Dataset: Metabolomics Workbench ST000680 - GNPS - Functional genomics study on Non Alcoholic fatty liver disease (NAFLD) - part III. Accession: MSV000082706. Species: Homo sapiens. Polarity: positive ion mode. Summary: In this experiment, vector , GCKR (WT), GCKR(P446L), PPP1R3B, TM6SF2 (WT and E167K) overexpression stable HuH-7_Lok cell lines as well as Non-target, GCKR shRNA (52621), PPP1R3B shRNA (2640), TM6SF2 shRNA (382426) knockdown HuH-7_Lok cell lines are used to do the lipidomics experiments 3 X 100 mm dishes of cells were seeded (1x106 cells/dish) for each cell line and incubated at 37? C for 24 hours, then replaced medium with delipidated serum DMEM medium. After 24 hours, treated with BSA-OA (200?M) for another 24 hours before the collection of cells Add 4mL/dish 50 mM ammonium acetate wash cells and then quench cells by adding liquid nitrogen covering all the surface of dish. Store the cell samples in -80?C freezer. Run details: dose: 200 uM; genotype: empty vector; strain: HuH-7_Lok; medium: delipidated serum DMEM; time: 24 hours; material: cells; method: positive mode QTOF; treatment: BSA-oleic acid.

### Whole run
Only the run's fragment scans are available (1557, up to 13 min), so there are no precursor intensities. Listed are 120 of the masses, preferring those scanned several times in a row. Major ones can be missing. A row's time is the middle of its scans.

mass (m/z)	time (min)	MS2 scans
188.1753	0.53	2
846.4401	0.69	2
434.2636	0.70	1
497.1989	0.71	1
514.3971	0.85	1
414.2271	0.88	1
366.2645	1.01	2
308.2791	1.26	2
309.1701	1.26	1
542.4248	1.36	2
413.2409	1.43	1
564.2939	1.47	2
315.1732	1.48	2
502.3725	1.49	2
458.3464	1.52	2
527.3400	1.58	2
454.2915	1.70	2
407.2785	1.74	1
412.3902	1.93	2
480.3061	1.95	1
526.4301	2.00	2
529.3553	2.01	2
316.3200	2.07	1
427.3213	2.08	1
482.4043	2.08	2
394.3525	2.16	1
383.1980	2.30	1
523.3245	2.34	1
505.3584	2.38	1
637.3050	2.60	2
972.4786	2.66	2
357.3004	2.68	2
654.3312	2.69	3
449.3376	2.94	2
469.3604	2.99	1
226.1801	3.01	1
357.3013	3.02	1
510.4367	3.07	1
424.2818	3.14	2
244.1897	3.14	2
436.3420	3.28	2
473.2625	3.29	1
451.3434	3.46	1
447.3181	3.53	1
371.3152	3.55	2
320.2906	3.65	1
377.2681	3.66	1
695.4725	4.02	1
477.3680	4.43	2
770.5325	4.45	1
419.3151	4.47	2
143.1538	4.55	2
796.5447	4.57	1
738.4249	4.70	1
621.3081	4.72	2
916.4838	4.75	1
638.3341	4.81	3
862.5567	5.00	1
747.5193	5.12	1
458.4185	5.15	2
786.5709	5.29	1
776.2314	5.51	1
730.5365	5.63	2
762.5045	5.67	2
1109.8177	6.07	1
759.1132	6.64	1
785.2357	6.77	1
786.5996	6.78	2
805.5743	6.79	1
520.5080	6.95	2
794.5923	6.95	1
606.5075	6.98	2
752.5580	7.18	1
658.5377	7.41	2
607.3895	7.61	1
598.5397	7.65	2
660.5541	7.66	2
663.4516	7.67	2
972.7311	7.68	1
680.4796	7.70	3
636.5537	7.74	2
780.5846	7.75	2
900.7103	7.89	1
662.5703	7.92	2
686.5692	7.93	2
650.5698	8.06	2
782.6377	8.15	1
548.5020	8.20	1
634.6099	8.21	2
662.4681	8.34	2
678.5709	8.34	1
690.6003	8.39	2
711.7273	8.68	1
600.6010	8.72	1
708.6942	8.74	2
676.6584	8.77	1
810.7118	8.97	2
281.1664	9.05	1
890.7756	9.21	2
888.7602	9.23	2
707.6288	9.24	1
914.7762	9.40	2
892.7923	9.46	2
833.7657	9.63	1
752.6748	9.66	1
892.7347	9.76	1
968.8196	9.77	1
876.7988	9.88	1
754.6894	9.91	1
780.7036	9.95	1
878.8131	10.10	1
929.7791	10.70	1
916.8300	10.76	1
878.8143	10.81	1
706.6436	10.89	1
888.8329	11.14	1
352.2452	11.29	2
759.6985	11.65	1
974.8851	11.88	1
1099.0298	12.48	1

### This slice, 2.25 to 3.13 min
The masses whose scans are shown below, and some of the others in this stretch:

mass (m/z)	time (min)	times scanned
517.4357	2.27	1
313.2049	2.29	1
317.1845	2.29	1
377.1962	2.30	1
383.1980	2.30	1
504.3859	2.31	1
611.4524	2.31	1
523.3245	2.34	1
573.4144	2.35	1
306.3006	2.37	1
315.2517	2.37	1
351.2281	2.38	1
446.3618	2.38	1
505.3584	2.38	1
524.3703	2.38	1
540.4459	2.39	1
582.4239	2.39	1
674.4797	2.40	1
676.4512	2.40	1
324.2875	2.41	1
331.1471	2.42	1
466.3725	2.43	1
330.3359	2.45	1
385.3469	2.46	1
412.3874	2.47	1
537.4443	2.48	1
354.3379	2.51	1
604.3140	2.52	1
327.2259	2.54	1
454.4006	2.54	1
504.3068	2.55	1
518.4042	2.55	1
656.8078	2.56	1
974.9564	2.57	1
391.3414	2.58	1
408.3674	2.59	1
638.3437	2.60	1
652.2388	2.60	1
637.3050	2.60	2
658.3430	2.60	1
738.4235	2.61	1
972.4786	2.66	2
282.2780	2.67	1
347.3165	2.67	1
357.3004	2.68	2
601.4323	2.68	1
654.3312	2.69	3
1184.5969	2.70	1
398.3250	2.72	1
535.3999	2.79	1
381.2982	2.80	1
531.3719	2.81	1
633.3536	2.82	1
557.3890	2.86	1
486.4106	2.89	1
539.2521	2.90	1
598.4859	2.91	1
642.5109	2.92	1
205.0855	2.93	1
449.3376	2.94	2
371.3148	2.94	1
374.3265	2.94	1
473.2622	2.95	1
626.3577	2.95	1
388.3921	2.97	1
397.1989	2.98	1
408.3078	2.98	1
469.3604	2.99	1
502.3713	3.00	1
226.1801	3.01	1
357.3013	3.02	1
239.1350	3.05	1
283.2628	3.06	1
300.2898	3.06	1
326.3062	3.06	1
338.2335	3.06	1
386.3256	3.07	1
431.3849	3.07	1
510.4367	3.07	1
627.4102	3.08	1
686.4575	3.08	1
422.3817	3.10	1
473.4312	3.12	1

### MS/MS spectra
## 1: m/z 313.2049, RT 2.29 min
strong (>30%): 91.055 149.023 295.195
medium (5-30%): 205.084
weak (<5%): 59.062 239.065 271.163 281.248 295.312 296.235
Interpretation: Precursor loses H2O to 295.195. Low-mass fragments fit 91.055 C7H7+. Formula: undetermined. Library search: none.

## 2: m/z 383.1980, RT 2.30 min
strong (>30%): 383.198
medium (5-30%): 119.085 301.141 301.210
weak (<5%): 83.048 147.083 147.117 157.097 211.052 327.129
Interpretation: Low-mass fragments fit 147.117 C11H15+, 119.085 C9H11+. Formula: undetermined. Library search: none.

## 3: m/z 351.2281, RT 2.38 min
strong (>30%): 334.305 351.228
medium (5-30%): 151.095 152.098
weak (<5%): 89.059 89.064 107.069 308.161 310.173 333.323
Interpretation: Low-mass fragments fit 107.069 C4H11O3+, 89.059 C4H9O2+. Formula: undetermined. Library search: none.

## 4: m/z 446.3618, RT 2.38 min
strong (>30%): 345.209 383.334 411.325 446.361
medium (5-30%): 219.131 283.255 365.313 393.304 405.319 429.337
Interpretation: Best ion formula, uncertain: C28H48NO3+. This scan alone may not settle the call.

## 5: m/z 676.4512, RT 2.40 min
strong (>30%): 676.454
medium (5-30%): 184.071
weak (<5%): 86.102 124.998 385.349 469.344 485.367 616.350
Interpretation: Best ion formula, uncertain: C35H67NO9P+. This scan alone may not settle the call.

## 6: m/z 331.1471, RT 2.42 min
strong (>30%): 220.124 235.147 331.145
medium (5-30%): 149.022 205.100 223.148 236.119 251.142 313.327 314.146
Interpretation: Ranked ion formulas (unconfirmed): C18H23N2O2S+, score 0.42. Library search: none.

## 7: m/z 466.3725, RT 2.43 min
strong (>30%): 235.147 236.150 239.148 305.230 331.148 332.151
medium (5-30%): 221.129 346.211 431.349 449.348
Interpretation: Precursor loses NH3 to 449.348. Formula: undetermined. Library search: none.

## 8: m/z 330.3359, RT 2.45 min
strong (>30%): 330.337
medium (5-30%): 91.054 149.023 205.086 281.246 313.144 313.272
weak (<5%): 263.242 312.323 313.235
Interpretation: Best ion formula, uncertain: C20H44NO2+.

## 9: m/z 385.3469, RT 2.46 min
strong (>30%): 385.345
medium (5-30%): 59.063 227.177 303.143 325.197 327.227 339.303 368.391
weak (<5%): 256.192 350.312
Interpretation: Best ion formula, uncertain: C27H45O+. This scan alone may not settle the call.

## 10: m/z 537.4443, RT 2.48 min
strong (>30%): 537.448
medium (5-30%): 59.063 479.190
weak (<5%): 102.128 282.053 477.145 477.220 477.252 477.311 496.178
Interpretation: Best ion formula, uncertain: C28H61N2O7+. Another ion of the same compound would help confirm this.

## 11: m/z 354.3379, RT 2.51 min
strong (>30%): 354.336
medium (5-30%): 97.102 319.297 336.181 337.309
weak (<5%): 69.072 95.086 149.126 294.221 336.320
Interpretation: The ion is C22H44NO2+. This scan alone may not settle the call. Confidence 0.91.
Peak assignments: 354.336 C22H44NO2+ precursor | 337.309 C22H41O2+ | 319.297 C22H39O+ | 97.102 C7H13+ | 95.086 C7H11+

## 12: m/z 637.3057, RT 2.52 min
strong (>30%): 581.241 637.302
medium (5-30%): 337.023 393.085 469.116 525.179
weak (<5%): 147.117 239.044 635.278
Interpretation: Best ion formula, uncertain: C33H51O8P2+. Another ion of the same compound would help confirm this. Confidence 0.73.
Peak assignments: 637.302 C33H51O8P2+ precursor | 581.241 C29H43O8P2+ | 525.179 C25H35O8P2+ | 469.116 C21H27O8P2+ | 393.085 C15H23O8P2+ | 337.023 C11H15O8P2+

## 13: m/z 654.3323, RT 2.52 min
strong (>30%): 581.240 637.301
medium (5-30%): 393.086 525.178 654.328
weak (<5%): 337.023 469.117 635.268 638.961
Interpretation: Tentatively CC(C)(C)c1ccc(OP2(=O)OCC3(CO2)COP(=O)(Oc2ccc(C(C)(C)C)cc2C(C)(C)C)OC3)c(C(C)(C)C)c1 (C33H50O8P2, [M+NH4]+). Confidence 0.63.
Peak assignments: 654.328 C33H54NO8P2+ precursor | 637.301 C33H51O8P2+ | 581.240 C29H43O8P2+ | 525.178 C25H35O8P2+ | 393.086 C15H23O8P2+ | 337.023 C11H15O8P2+
Candidates for C33H50O8P2 [M+NH4]+, with the chance of each: 0.63 CC(C)(C)c1ccc(OP2(=O)OCC3(CO2)COP(=O)(Oc2ccc(C(C)(C)C)cc2C(C)(C)C)OC3)c(C(C)(C)C)c1 | 0.37 not listed

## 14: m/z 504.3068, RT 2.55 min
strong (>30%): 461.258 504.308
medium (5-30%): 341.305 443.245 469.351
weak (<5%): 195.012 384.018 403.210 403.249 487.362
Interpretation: The ion is C23H48NNaO7P+. This scan alone may not settle the call.

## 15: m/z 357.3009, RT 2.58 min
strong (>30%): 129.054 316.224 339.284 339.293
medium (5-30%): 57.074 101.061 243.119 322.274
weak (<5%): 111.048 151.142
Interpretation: Best ion formula, uncertain: C21H41O4+. This scan alone may not settle the call.

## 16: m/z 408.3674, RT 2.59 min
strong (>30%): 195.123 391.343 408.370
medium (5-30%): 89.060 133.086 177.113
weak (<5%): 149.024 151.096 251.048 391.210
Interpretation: [M+NH4]+ of C22H46O5; a weak lead is 2-[2-[2-(2-tetradecoxyethoxy)ethoxy]ethoxy]ethanol, CCCCCCCCCCCCCCOCCOCCOCCOCCO or something close to it. Confidence 0.51. Likely class: Organooxygen compounds.
Peak assignments: 408.370 C22H50NO5+ precursor | 391.343 C22H47O5+ | 195.123 C8H19O5+ | 151.096 C6H15O4+

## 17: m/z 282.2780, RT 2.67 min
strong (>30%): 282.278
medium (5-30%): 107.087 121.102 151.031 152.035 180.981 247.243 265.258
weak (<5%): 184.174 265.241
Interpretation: Best ion formula, uncertain: C18H36NO+.

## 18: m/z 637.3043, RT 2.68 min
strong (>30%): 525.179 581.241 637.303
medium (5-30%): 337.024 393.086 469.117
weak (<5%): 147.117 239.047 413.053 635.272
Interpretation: Best ion formula, uncertain: C33H51O8P2+. Another ion of the same compound would help confirm this. Confidence 0.76.
Peak assignments: 637.303 C33H51O8P2+ precursor | 581.241 C29H43O8P2+ | 525.179 C25H35O8P2+ | 469.117 C21H27O8P2+ | 393.086 C15H23O8P2+

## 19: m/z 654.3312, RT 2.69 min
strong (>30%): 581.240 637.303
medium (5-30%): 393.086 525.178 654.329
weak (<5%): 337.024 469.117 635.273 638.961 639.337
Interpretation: Tentatively CC(C)(C)c1ccc(OP2(=O)OCC3(CO2)COP(=O)(Oc2ccc(C(C)(C)C)cc2C(C)(C)C)OC3)c(C(C)(C)C)c1 (C33H50O8P2, [M+NH4]+). Confidence 0.63.
Peak assignments: 654.329 C33H54NO8P2+ precursor | 637.303 C33H51O8P2+ | 581.240 C29H43O8P2+ | 525.178 C25H35O8P2+ | 469.117 C21H27O8P2+ | 393.086 C15H23O8P2+ | 337.024 C11H15O8P2+
Candidates for C33H50O8P2 [M+NH4]+, with the chance of each: 0.63 CC(C)(C)c1ccc(OP2(=O)OCC3(CO2)COP(=O)(Oc2ccc(C(C)(C)C)cc2C(C)(C)C)OC3)c(C(C)(C)C)c1 | 0.37 not listed

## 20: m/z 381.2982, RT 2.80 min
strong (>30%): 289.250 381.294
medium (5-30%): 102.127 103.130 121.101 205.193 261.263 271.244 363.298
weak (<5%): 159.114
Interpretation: Low-mass fragments fit 121.101 C9H13+, 102.127 C6H16N+. Formula: undetermined. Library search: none.

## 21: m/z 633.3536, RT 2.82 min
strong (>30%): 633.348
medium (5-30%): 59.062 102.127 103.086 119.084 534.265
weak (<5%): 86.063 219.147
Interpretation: Low-mass fragments fit 103.086 C4H11N2O+, 102.127 C6H16N+. Formula: undetermined. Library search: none.

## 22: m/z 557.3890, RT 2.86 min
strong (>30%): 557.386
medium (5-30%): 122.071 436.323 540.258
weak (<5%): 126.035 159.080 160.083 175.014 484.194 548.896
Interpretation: Ion C32H53N4O2S+, likely [M]+ of C32H53N4O2S; structure open. Confidence 0.80.
Peak assignments: 557.386 C32H53N4O2S+ precursor | 159.080 C11H11O+ | 122.071 C6H8N3+
Candidates for C32H53N4O2S [M]+, with the chance of each: 0.11 CCCCCCCCC=CCCCCCCCCCC(=O)OCCc1sc[n+](Cc2cnc(C)nc2N)c1C (in silico) | 0.08 CCCCCCCCC=CCCCCCCCCCC(=O)Nc1nc(C)ncc1C[n+]1csc(CCO)c1C (in silico) | 0.81 not listed

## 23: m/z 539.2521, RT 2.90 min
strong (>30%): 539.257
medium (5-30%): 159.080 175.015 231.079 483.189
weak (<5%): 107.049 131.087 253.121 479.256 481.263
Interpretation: Precursor loses C4H8 to 483.189. Low-mass fragments fit 107.049 C7H7O+. Formula: undetermined. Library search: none.

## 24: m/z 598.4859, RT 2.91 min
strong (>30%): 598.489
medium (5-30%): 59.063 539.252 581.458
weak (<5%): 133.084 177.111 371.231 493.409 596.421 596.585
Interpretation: Ion C31H68NO9+, likely [M+NH4]+ of C31H64O9; structure open. This scan alone may not settle the call. Confidence 0.81.
Peak assignments: 598.489 C31H68NO9+ precursor | 581.458 C31H65O9+ | 493.409 C27H57O7+
Candidates for C31H64O9 [M+NH4]+, with the chance of each: 0.37 CCCCCCCCCCCCCCCOCCOCCOCCOCCOCCOCCOCCOCCO | 0.03 CC(C)CCCC(C)CCCC(C)CCOCCOCCOCCOCCOCCOCCOCCOCCO | 0.60 not listed

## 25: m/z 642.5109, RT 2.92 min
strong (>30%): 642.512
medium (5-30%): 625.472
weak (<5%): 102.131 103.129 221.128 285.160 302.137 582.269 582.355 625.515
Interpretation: Formula: undetermined. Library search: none.

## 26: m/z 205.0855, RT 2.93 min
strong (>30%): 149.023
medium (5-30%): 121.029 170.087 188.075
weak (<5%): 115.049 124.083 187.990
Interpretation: Likely Monobutyl phthalate, CCCCOC(=O)c1ccccc1C(=O)O or a close isomer (C12H14O4, [M+H-H2O]+). Confidence 0.80.
Peak assignments: 149.023 C8H5O3+ | 121.029 C7H5O2+
Candidates for C12H14O4 [M+H-H2O]+, with the chance of each: 0.38 Monobutyl phthalate, CCCCOC(=O)c1ccccc1C(=O)O | 0.62 not listed

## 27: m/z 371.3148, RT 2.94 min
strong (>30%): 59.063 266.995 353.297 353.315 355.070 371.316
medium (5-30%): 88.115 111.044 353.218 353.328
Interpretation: The ion is C22H43O4+. This scan alone may not settle the call.

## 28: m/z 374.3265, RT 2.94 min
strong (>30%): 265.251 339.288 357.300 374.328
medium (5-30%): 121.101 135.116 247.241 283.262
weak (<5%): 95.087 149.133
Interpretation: [M+NH4]+ of MG 18:1, C21H40O4. Confidence 0.91.
Peak assignments: 374.328 C21H44NO4+ precursor | 357.300 C21H41O4+ | 339.288 C21H39O3+ | 283.262 C18H35O2+ | 265.251 C18H33O+ | 247.241 C18H31+ | 149.133 C11H17+ | 135.116 C10H15+ | 121.101 C9H13+

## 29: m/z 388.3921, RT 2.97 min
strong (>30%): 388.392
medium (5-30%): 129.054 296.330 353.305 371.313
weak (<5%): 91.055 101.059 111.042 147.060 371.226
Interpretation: The ion is C27H50N+.

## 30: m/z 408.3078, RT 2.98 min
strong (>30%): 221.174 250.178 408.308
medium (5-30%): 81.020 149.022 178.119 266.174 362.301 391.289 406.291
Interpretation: Best ion formula, uncertain: C24H42NO4+. This scan alone may not settle the call.

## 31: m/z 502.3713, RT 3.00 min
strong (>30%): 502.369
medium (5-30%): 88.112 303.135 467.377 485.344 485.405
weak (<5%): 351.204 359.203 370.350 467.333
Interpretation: Precursor loses NH3 to 485.344, H2O + NH3 to 467.333. Low-mass fragments fit 88.112 C5H14N+. Formula: undetermined. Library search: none.

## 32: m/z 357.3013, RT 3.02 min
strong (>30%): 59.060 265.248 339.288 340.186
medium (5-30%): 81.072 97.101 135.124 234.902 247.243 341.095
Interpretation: Elutes with scan 28, and the two masses fit one molecule, C21H40O4, as [M+NH4]+ there and [M+H]+ here. Going by this scan only: Low-mass fragments fit 97.101 C7H13+, 59.060 C2H7N2+. Formula: undetermined. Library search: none.

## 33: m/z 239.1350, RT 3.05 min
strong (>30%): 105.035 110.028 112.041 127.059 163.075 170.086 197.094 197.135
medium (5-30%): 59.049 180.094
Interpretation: Low-mass fragments fit 59.049 C3H7O+. Formula: undetermined. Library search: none.

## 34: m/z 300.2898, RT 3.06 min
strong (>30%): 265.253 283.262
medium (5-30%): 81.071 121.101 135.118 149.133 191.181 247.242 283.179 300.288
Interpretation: The ion is C18H38NO2+. Confidence 1.00.
Peak assignments: 300.288 C18H38NO2+ precursor | 283.262 C18H35O2+ | 265.253 C18H33O+ | 247.242 C18H31+ | 149.133 C11H17+ | 121.101 C9H13+

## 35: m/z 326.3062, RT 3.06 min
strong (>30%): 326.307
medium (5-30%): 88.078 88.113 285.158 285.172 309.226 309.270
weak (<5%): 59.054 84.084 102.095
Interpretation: Best ion formula, uncertain: C20H40NO2+. This scan alone may not settle the call.

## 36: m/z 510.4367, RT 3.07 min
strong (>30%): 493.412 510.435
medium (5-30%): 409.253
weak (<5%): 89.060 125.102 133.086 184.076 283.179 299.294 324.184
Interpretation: Ion C27H60NO7+, likely [M+NH4]+ of C27H56O7; structure open. Confidence 0.96. Likely class: Organooxygen compounds.
Peak assignments: 510.435 C27H60NO7+ precursor | 493.412 C27H57O7+
Candidates for C27H56O7 [M+NH4]+, with the chance of each: 0.51 CCCCCCCCCCCCCCCOCCOCCOCCOCCOCCOCCO | 0.49 not listed

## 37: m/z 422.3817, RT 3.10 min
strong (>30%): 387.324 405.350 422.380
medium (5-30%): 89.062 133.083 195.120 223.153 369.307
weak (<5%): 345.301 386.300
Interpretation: Best ion formula, uncertain: C23H52NO5+. This scan alone may not settle the call.

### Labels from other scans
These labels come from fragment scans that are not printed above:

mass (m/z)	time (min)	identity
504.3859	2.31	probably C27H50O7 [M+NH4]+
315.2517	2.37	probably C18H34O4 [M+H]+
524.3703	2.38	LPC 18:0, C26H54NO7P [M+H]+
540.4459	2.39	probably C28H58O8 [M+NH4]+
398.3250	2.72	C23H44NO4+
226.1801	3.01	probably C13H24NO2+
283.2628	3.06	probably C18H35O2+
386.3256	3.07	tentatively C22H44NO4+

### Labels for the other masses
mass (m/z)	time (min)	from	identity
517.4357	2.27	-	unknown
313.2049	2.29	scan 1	unknown
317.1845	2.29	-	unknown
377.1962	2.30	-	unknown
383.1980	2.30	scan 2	unknown
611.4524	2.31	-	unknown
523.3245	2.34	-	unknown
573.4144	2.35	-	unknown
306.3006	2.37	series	likely a PEG-type polymer or detergent, one of a series with steps of C2H4O
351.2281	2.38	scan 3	unknown
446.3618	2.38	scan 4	tentatively C28H48NO3+
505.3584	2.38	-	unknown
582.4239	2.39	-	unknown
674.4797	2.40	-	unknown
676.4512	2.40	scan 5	tentatively C35H67NO9P+
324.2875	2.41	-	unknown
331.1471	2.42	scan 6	unknown
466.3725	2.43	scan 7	unknown
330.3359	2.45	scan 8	tentatively C20H44NO2+
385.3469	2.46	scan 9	tentatively C27H45O+
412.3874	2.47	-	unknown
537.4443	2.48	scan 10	tentatively C28H61N2O7+
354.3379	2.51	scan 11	probably C22H44NO2+
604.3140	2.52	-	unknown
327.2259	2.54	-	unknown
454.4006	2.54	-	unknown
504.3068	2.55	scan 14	probably C23H48NNaO7P+
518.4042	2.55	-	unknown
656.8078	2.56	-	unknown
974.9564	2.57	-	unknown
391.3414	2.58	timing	probably [M+H]+ of the molecule that gives 408.3674 (C22H46O5), usually a lab contaminant
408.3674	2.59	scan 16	tentatively 2-[2-[2-(2-tetradecoxyethoxy)ethoxy]ethoxy]ethanol or an isomer, C22H46O5 [M+NH4]+, usually a lab contaminant
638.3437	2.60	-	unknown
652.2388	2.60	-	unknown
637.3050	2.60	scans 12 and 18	tentatively C33H51O8P2+
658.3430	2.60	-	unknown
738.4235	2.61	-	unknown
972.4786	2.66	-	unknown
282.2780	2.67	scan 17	tentatively C18H36NO+
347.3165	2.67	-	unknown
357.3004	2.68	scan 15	tentatively C21H41O4+
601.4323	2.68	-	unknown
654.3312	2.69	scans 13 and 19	tentatively CC(C)(C)c1ccc(OP2(=O)OCC3(CO2)COP(=O)(Oc2ccc(C(C)(C)C)cc2C(C)(C)C)OC3)c(C(C)(C)C)c1, C33H50O8P2 [M+NH4]+, usually a lab contaminant
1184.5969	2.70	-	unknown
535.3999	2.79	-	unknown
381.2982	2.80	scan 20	unknown
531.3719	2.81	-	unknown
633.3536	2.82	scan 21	unknown
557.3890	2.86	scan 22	probably C32H53N4O2S [M]+
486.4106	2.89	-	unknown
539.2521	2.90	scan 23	unknown
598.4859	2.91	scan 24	probably C31H64O9 [M+NH4]+
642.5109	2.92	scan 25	unknown
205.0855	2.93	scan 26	likely Monobutyl phthalate or an isomer, C12H14O4 [M+H-H2O]+, usually a lab contaminant
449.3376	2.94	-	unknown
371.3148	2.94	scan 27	probably C22H43O4+
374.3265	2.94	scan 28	MG 18:1, C21H40O4 [M+NH4]+
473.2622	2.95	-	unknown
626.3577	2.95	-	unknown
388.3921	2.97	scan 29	probably C27H50N+
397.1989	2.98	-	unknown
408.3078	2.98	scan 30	tentatively C24H42NO4+
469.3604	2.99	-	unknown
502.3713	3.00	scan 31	unknown
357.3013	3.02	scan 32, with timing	probably [M+H]+ of the molecule that gives 374.3265 (MG 18:1)
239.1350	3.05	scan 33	unknown
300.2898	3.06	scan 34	C18H38NO2+
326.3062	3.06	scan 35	tentatively C20H40NO2+
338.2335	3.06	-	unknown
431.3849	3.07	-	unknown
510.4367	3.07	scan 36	probably C27H56O7 [M+NH4]+
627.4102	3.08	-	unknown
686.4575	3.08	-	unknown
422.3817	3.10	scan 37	tentatively C23H52NO5+
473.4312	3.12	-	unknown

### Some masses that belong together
- At 2.59 min, 2 masses probably come from one molecule, tentatively 2-[2-[2-(2-tetradecoxyethoxy)ethoxy]ethoxy]ethanol or an isomer (C22H46O5), usually a lab contaminant: 408.3674 [M+NH4]+ and 391.3414 [M+H]+.
- At 2.94 min, 2 masses probably come from one molecule, MG 18:1 (C21H40O4): 374.3265 [M+NH4]+ and 357.3013 [M+H]+.